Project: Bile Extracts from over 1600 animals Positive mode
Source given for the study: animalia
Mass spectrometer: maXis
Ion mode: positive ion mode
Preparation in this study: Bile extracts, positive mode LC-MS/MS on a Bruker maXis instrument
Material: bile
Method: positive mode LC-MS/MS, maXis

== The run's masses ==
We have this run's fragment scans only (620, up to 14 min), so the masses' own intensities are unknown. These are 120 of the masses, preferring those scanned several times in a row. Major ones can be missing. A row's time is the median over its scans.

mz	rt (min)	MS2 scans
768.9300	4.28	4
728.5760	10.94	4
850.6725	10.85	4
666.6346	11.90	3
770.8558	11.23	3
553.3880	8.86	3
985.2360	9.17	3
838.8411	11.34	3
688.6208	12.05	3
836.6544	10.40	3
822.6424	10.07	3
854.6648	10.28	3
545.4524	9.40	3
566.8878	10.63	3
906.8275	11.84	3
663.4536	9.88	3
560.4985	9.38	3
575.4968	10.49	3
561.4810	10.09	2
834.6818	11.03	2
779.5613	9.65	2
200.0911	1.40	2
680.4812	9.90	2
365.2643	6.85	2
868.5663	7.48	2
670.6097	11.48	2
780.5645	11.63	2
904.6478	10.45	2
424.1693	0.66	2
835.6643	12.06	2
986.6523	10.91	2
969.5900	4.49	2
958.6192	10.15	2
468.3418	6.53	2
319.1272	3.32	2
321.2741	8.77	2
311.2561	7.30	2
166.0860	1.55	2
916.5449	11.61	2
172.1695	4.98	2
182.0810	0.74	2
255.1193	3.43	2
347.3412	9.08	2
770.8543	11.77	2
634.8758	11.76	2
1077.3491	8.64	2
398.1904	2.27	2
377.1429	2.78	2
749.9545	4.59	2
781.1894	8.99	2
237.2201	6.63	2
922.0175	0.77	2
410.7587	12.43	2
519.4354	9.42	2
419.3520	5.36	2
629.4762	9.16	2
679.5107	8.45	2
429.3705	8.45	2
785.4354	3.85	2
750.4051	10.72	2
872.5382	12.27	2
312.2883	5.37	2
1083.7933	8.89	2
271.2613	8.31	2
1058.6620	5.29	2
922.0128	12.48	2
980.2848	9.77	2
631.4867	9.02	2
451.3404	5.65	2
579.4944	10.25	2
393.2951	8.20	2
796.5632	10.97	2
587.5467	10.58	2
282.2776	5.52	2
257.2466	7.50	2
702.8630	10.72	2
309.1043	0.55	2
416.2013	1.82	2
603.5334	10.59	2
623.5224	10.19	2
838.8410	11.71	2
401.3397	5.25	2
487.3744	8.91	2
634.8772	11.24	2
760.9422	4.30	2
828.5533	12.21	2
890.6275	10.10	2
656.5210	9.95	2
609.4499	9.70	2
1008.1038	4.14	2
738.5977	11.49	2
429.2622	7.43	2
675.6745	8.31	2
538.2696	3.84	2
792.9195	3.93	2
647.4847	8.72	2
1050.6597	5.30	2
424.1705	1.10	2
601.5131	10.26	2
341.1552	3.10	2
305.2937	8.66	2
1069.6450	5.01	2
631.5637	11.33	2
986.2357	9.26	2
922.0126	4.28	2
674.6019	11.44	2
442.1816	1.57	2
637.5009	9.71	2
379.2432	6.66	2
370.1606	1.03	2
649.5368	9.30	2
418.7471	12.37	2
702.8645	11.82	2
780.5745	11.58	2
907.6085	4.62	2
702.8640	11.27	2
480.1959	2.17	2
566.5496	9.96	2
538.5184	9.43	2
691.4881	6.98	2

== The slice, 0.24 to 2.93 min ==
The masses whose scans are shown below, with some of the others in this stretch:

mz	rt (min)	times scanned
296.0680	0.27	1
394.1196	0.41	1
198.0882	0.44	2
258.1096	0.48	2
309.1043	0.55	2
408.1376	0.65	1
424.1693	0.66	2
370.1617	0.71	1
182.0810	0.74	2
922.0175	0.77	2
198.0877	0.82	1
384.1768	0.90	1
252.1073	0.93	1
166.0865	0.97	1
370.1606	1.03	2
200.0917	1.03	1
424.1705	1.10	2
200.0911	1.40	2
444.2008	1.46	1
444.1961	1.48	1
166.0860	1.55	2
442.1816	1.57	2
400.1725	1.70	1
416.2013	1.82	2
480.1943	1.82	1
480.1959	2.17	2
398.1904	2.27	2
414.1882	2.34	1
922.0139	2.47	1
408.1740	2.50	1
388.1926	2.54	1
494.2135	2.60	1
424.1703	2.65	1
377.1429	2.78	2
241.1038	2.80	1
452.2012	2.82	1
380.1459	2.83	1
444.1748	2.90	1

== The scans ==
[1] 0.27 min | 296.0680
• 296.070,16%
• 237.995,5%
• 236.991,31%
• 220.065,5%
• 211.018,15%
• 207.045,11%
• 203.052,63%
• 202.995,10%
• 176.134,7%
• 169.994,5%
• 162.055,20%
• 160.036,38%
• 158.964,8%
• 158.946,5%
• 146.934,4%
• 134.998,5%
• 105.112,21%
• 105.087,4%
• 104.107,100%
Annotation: Likely Glycero-3-phosphocholine, C[N+](C)(C)CCOP(=O)([O-])OCC(O)CO (C8H20NO6P, [M+K]+). This scan alone may not settle the call.
Assigned peaks: 104.107: C5H14NO+ choline | 236.991: C5H11KO6P+ (*CCOP(=O)([O-])OCC(O)CO)
Structure candidates for C8H20NO6P [M+K]+, most likely first: Glycero-3-phosphocholine, C[N+](C)(C)CCOP(=O)([O-])OCC(O)CO: 73% | none of these: 27%

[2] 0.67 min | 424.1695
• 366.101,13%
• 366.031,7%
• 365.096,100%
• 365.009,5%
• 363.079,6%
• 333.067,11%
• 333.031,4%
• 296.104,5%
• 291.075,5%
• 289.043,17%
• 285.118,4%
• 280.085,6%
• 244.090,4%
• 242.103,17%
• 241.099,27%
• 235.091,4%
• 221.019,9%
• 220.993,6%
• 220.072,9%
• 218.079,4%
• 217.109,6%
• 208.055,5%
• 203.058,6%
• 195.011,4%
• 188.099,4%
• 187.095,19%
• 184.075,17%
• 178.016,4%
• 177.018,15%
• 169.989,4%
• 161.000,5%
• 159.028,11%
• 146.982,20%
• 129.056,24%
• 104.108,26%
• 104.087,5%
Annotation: Neutral losses: C3H9N to 365.096. Small ions: 104.108 C5H14NO+. Possible markers: 104.108 (choline). Formula: undetermined. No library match.

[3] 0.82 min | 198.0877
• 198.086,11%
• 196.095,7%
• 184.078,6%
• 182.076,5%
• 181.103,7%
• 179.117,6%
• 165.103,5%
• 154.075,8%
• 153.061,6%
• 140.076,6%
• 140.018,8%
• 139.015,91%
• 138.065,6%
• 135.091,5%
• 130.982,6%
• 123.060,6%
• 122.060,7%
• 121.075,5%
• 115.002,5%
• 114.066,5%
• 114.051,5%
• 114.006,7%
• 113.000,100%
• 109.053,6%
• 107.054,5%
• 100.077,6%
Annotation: Tentative composition C11H13NNaO+. Another ion of the same compound would help confirm this.
Assigned peaks: 100.077: C5H10NO+ loss of C6H3Na | 122.060: C7H8NO+ loss of C4H5Na

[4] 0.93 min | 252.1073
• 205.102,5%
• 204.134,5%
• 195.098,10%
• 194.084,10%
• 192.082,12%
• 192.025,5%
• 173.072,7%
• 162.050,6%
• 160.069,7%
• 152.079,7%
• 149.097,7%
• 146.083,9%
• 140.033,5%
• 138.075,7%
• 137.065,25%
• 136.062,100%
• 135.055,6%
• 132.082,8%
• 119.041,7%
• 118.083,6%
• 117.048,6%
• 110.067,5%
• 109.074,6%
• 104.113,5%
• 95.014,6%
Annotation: Tentatively Deoxyadenosine, Nc1ncnc2c1ncn2C1CC(O)C(CO)O1 or a related isomer (C10H13N5O3, [M+H]+). This scan alone may not settle the call.
Assigned peaks: 95.014: C5H3O2+ | 135.055: C7H7N2O+ | 136.062: C5H6N5+ | 140.033: C6H6NO3+
Structure candidates for C10H13N5O3 [M+H]+, most likely first: Deoxyadenosine, Nc1ncnc2c1ncn2C1CC(O)C(CO)O1: 39% | cordycepin, Nc1ncnc2c1ncn2C1OC(CO)CC1O: 7% | 5'-deoxyadenosine, CC1OC(n2cnc3c(N)ncnc32)C(O)C1O: 5% | none of these: 49%

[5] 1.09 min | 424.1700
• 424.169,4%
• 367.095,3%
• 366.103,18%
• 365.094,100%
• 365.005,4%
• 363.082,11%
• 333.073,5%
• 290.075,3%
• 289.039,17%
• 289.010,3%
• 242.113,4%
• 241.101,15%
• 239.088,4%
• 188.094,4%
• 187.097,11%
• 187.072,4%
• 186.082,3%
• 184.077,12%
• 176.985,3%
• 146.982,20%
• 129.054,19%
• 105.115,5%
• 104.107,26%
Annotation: Neutral losses: C3H9N to 365.094. Small ions: 104.107 C5H14NO+. Possible markers: 104.107 (choline). Formula: undetermined. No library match.

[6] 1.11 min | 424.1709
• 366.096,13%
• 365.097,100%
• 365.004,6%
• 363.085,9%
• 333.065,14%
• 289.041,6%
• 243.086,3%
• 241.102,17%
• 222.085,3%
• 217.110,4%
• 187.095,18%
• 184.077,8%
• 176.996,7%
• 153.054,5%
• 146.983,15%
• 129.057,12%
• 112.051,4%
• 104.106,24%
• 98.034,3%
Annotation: Neutral losses: C3H9N to 365.097. Small ions: 104.106 C5H14NO+. Possible markers: 104.106 (choline). Formula: undetermined. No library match.

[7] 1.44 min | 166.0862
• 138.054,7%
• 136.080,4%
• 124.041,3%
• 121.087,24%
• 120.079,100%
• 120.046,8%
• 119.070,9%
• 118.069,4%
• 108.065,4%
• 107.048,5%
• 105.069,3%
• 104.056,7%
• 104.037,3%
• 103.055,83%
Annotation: [M+H]+ of C9H11NO2; probably Phenylalanine, NC(Cc1ccccc1)C(=O)O or a near isomer. Likely class: Carboxylic acids and derivatives.
Assigned peaks: 103.055: C8H7+ loss of CH5NO2 | 107.048: C7H7O+ loss of C2H5NO | 120.046: C7H6NO+ loss of C2H6O | 120.079: C8H10N+ loss of CH2O2 | 138.054: C7H8NO2+ loss of C2H4
Structure candidates for C9H11NO2 [M+H]+, most likely first: Phenylalanine, NC(Cc1ccccc1)C(=O)O: 43% | none of these: 57%

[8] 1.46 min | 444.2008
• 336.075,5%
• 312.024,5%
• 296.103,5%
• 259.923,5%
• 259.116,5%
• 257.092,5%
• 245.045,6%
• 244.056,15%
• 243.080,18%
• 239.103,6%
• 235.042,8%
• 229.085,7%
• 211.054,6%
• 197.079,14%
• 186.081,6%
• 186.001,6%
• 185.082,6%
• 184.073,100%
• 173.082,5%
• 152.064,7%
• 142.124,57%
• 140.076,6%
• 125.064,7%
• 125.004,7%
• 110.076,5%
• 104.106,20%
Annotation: Small ions: 142.124 C8H16NO+, 104.106 C5H14NO+. Possible markers: 104.106 (choline). Formula: undetermined. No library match.

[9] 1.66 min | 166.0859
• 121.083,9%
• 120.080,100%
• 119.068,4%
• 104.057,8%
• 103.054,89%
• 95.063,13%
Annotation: Neutral losses: CH2O2 to 120.080. Candidate ion formulas, none certain: C9H12NO2+, score 0.68. The first would be C9H11NO2 as [M+H]+. If C9H12NO2+: fragments: 120.080 C8H10N+, 103.054 C8H7+. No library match.

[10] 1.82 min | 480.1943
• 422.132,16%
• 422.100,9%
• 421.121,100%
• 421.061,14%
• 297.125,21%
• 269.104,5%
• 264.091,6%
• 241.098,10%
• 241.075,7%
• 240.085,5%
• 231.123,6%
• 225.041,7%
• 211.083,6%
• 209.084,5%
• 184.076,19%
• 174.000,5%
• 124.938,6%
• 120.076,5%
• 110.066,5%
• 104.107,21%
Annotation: Neutral losses: C3H9N to 421.121. Small ions: 104.107 C5H14NO+. Possible markers: 104.107 (choline). Formula: undetermined. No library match.

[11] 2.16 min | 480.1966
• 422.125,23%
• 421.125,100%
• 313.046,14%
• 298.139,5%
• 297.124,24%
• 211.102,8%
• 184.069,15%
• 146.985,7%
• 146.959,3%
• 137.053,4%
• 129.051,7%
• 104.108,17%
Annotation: Neutral losses: C3H9N to 421.125. Small ions: 104.108 C5H14NO+. Possible markers: 104.108 (choline). Formula: undetermined. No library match.

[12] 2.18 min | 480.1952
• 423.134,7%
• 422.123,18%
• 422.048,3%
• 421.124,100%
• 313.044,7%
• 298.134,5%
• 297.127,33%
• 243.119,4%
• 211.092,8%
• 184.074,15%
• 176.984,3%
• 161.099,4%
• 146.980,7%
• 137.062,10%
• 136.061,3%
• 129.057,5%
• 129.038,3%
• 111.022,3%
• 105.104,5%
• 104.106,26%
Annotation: Neutral losses: C3H9N to 421.124. Small ions: 104.106 C5H14NO+. Possible markers: 104.106 (choline). Formula: undetermined. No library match.

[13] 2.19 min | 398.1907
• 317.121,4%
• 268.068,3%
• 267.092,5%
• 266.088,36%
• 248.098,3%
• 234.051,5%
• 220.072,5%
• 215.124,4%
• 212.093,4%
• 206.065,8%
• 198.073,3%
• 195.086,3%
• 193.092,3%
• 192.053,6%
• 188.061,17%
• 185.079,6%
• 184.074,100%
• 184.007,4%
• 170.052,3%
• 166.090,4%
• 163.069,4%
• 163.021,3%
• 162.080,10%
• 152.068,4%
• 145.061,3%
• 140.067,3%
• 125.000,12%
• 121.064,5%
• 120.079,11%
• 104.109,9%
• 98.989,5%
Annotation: Tentative composition C16H33NO8P+. This scan alone may not settle the call.
Assigned peaks: 121.064: C8H9O+ | 125.000: C2H6O4P+ | 212.093: C10H14NO4+ | 220.072: C8H15NO4P+
Structure candidates for C16H32NO8P [M+H]+, most likely first: CCCCCC(=O)OCC(COP(=O)([O-])OCC[N+](C)(C)C)OC(C)=O: 9% | CCCC(=O)OCC(COP(=O)([O-])OCC[N+](C)(C)C)OC(=O)CCC: 8% | CCCCCC(=O)OC(COC(C)=O)COP(=O)([O-])OCC[N+](C)(C)C: 3% | none of these: 80%

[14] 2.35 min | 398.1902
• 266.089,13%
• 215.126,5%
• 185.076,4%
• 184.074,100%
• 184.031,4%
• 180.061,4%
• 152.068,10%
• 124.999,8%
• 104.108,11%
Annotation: Tentative composition C16H33NO8P+. Likely class: Glycerophospholipids.
Assigned peaks: 104.108: C5H14NO+ | 124.999: C2H6O4P+ | 215.126: C11H19O4+
Structure candidates for C16H32NO8P [M+H]+, most likely first: CCCCCC(=O)OCC(COP(=O)([O-])OCC[N+](C)(C)C)OC(C)=O: 17% | CCCC(=O)OCC(COP(=O)([O-])OCC[N+](C)(C)C)OC(=O)CCC: 15% | CCCCCC(=O)OC(COC(C)=O)COP(=O)([O-])OCC[N+](C)(C)C: 5% | none of these: 63%

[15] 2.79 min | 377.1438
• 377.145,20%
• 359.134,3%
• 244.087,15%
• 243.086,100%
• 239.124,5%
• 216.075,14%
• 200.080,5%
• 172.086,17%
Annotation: Riboflavin, Cc1cc2nc3c(=O)[nH]c(=O)nc-3n(CC(O)C(O)C(O)CO)c2cc1C; C17H20N4O6, [M+H]+. No standard was run. Likely class: Pteridines and derivatives.
Assigned peaks: 172.086: C10H10N3+ | 200.080: C11H10N3O+ | 216.075: C11H10N3O2+ | 377.145: C17H21N4O6+ precursor
Structure candidates for C17H20N4O6 [M+H]+, most likely first: Riboflavin, Cc1cc2nc3c(=O)[nH]c(=O)nc-3n(CC(O)C(O)C(O)CO)c2cc1C: 94% | none of these: 6%

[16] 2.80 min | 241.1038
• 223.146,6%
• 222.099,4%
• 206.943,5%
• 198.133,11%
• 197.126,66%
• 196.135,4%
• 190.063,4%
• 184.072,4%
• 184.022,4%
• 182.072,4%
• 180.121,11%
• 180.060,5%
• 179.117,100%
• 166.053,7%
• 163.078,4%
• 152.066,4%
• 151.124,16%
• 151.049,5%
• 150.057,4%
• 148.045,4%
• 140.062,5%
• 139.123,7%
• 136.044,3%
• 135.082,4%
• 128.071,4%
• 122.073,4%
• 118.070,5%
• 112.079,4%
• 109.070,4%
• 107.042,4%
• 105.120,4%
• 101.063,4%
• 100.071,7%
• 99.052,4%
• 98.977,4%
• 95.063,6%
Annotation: Small ions: 151.124 C9H15N2+. Formula: undetermined. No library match.

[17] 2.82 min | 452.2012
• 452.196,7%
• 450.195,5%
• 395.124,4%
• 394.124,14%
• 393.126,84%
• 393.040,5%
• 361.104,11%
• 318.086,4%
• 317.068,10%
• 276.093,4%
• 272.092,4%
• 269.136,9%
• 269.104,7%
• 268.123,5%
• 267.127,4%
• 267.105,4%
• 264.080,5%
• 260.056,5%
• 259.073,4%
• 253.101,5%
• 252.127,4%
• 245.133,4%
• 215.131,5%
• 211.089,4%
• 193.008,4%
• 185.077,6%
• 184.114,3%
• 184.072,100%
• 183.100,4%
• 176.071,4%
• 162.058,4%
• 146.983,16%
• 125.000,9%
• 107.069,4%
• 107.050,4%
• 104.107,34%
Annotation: Neutral losses: C3H9N to 393.126. Small ions: 104.107 C5H14NO+. Possible markers: 104.107 (choline). Formula: undetermined. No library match.

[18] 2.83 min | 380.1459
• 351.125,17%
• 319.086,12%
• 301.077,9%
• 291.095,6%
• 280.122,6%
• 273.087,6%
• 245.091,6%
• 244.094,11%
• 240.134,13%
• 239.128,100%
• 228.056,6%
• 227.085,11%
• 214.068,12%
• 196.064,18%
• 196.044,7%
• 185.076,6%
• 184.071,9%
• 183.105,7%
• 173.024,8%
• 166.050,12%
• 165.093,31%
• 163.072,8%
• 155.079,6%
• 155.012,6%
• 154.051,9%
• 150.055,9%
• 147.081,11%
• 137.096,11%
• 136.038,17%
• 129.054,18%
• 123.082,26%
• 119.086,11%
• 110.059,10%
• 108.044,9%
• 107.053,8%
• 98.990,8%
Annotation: Neutral losses: C2H8NO4P to 239.128. Small ions: 119.086 C9H11+. Formula: undetermined. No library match.

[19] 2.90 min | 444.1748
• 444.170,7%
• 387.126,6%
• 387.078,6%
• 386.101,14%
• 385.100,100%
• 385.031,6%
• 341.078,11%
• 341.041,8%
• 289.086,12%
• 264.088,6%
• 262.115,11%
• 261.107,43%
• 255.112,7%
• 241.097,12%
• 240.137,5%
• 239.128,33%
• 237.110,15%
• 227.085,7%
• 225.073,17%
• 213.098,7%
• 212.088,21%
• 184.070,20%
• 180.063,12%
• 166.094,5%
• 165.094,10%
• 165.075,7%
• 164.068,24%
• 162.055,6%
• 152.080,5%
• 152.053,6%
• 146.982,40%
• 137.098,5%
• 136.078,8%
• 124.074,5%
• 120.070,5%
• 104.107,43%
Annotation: Neutral losses: C3H9N to 385.100, C8H13NO5 to 241.097. Small ions: 104.107 C5H14NO+. Possible markers: 104.107 (choline). Formula: undetermined. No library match.

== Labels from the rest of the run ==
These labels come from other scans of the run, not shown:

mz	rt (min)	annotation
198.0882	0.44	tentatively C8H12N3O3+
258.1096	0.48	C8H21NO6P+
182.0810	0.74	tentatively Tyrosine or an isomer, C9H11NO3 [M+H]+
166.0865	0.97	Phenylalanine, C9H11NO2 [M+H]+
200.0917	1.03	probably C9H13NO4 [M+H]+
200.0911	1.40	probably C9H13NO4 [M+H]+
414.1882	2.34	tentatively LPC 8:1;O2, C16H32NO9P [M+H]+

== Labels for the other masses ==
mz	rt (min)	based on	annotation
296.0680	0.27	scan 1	likely Glycero-3-phosphocholine, C8H20NO6P [M+K]+
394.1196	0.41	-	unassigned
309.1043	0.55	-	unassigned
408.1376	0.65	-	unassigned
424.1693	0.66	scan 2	unassigned
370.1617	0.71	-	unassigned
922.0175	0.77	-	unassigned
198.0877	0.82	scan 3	tentatively C11H13NNaO+
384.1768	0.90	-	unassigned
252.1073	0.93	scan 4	tentatively Deoxyadenosine or an isomer, C10H13N5O3 [M+H]+
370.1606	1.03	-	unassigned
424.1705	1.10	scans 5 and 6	unassigned
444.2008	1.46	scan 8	unassigned
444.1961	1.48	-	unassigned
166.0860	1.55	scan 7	likely Phenylalanine or an isomer, C9H11NO2 [M+H]+
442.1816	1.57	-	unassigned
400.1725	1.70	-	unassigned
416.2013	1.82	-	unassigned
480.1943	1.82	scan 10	unassigned
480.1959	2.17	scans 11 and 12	unassigned
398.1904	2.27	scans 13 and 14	tentatively C16H33NO8P+
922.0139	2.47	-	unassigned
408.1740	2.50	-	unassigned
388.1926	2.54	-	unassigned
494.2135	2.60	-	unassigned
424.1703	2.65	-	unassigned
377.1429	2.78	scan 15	Riboflavin, C17H20N4O6 [M+H]+
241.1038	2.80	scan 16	unassigned
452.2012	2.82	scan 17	unassigned
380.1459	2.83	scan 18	unassigned
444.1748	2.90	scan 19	unassigned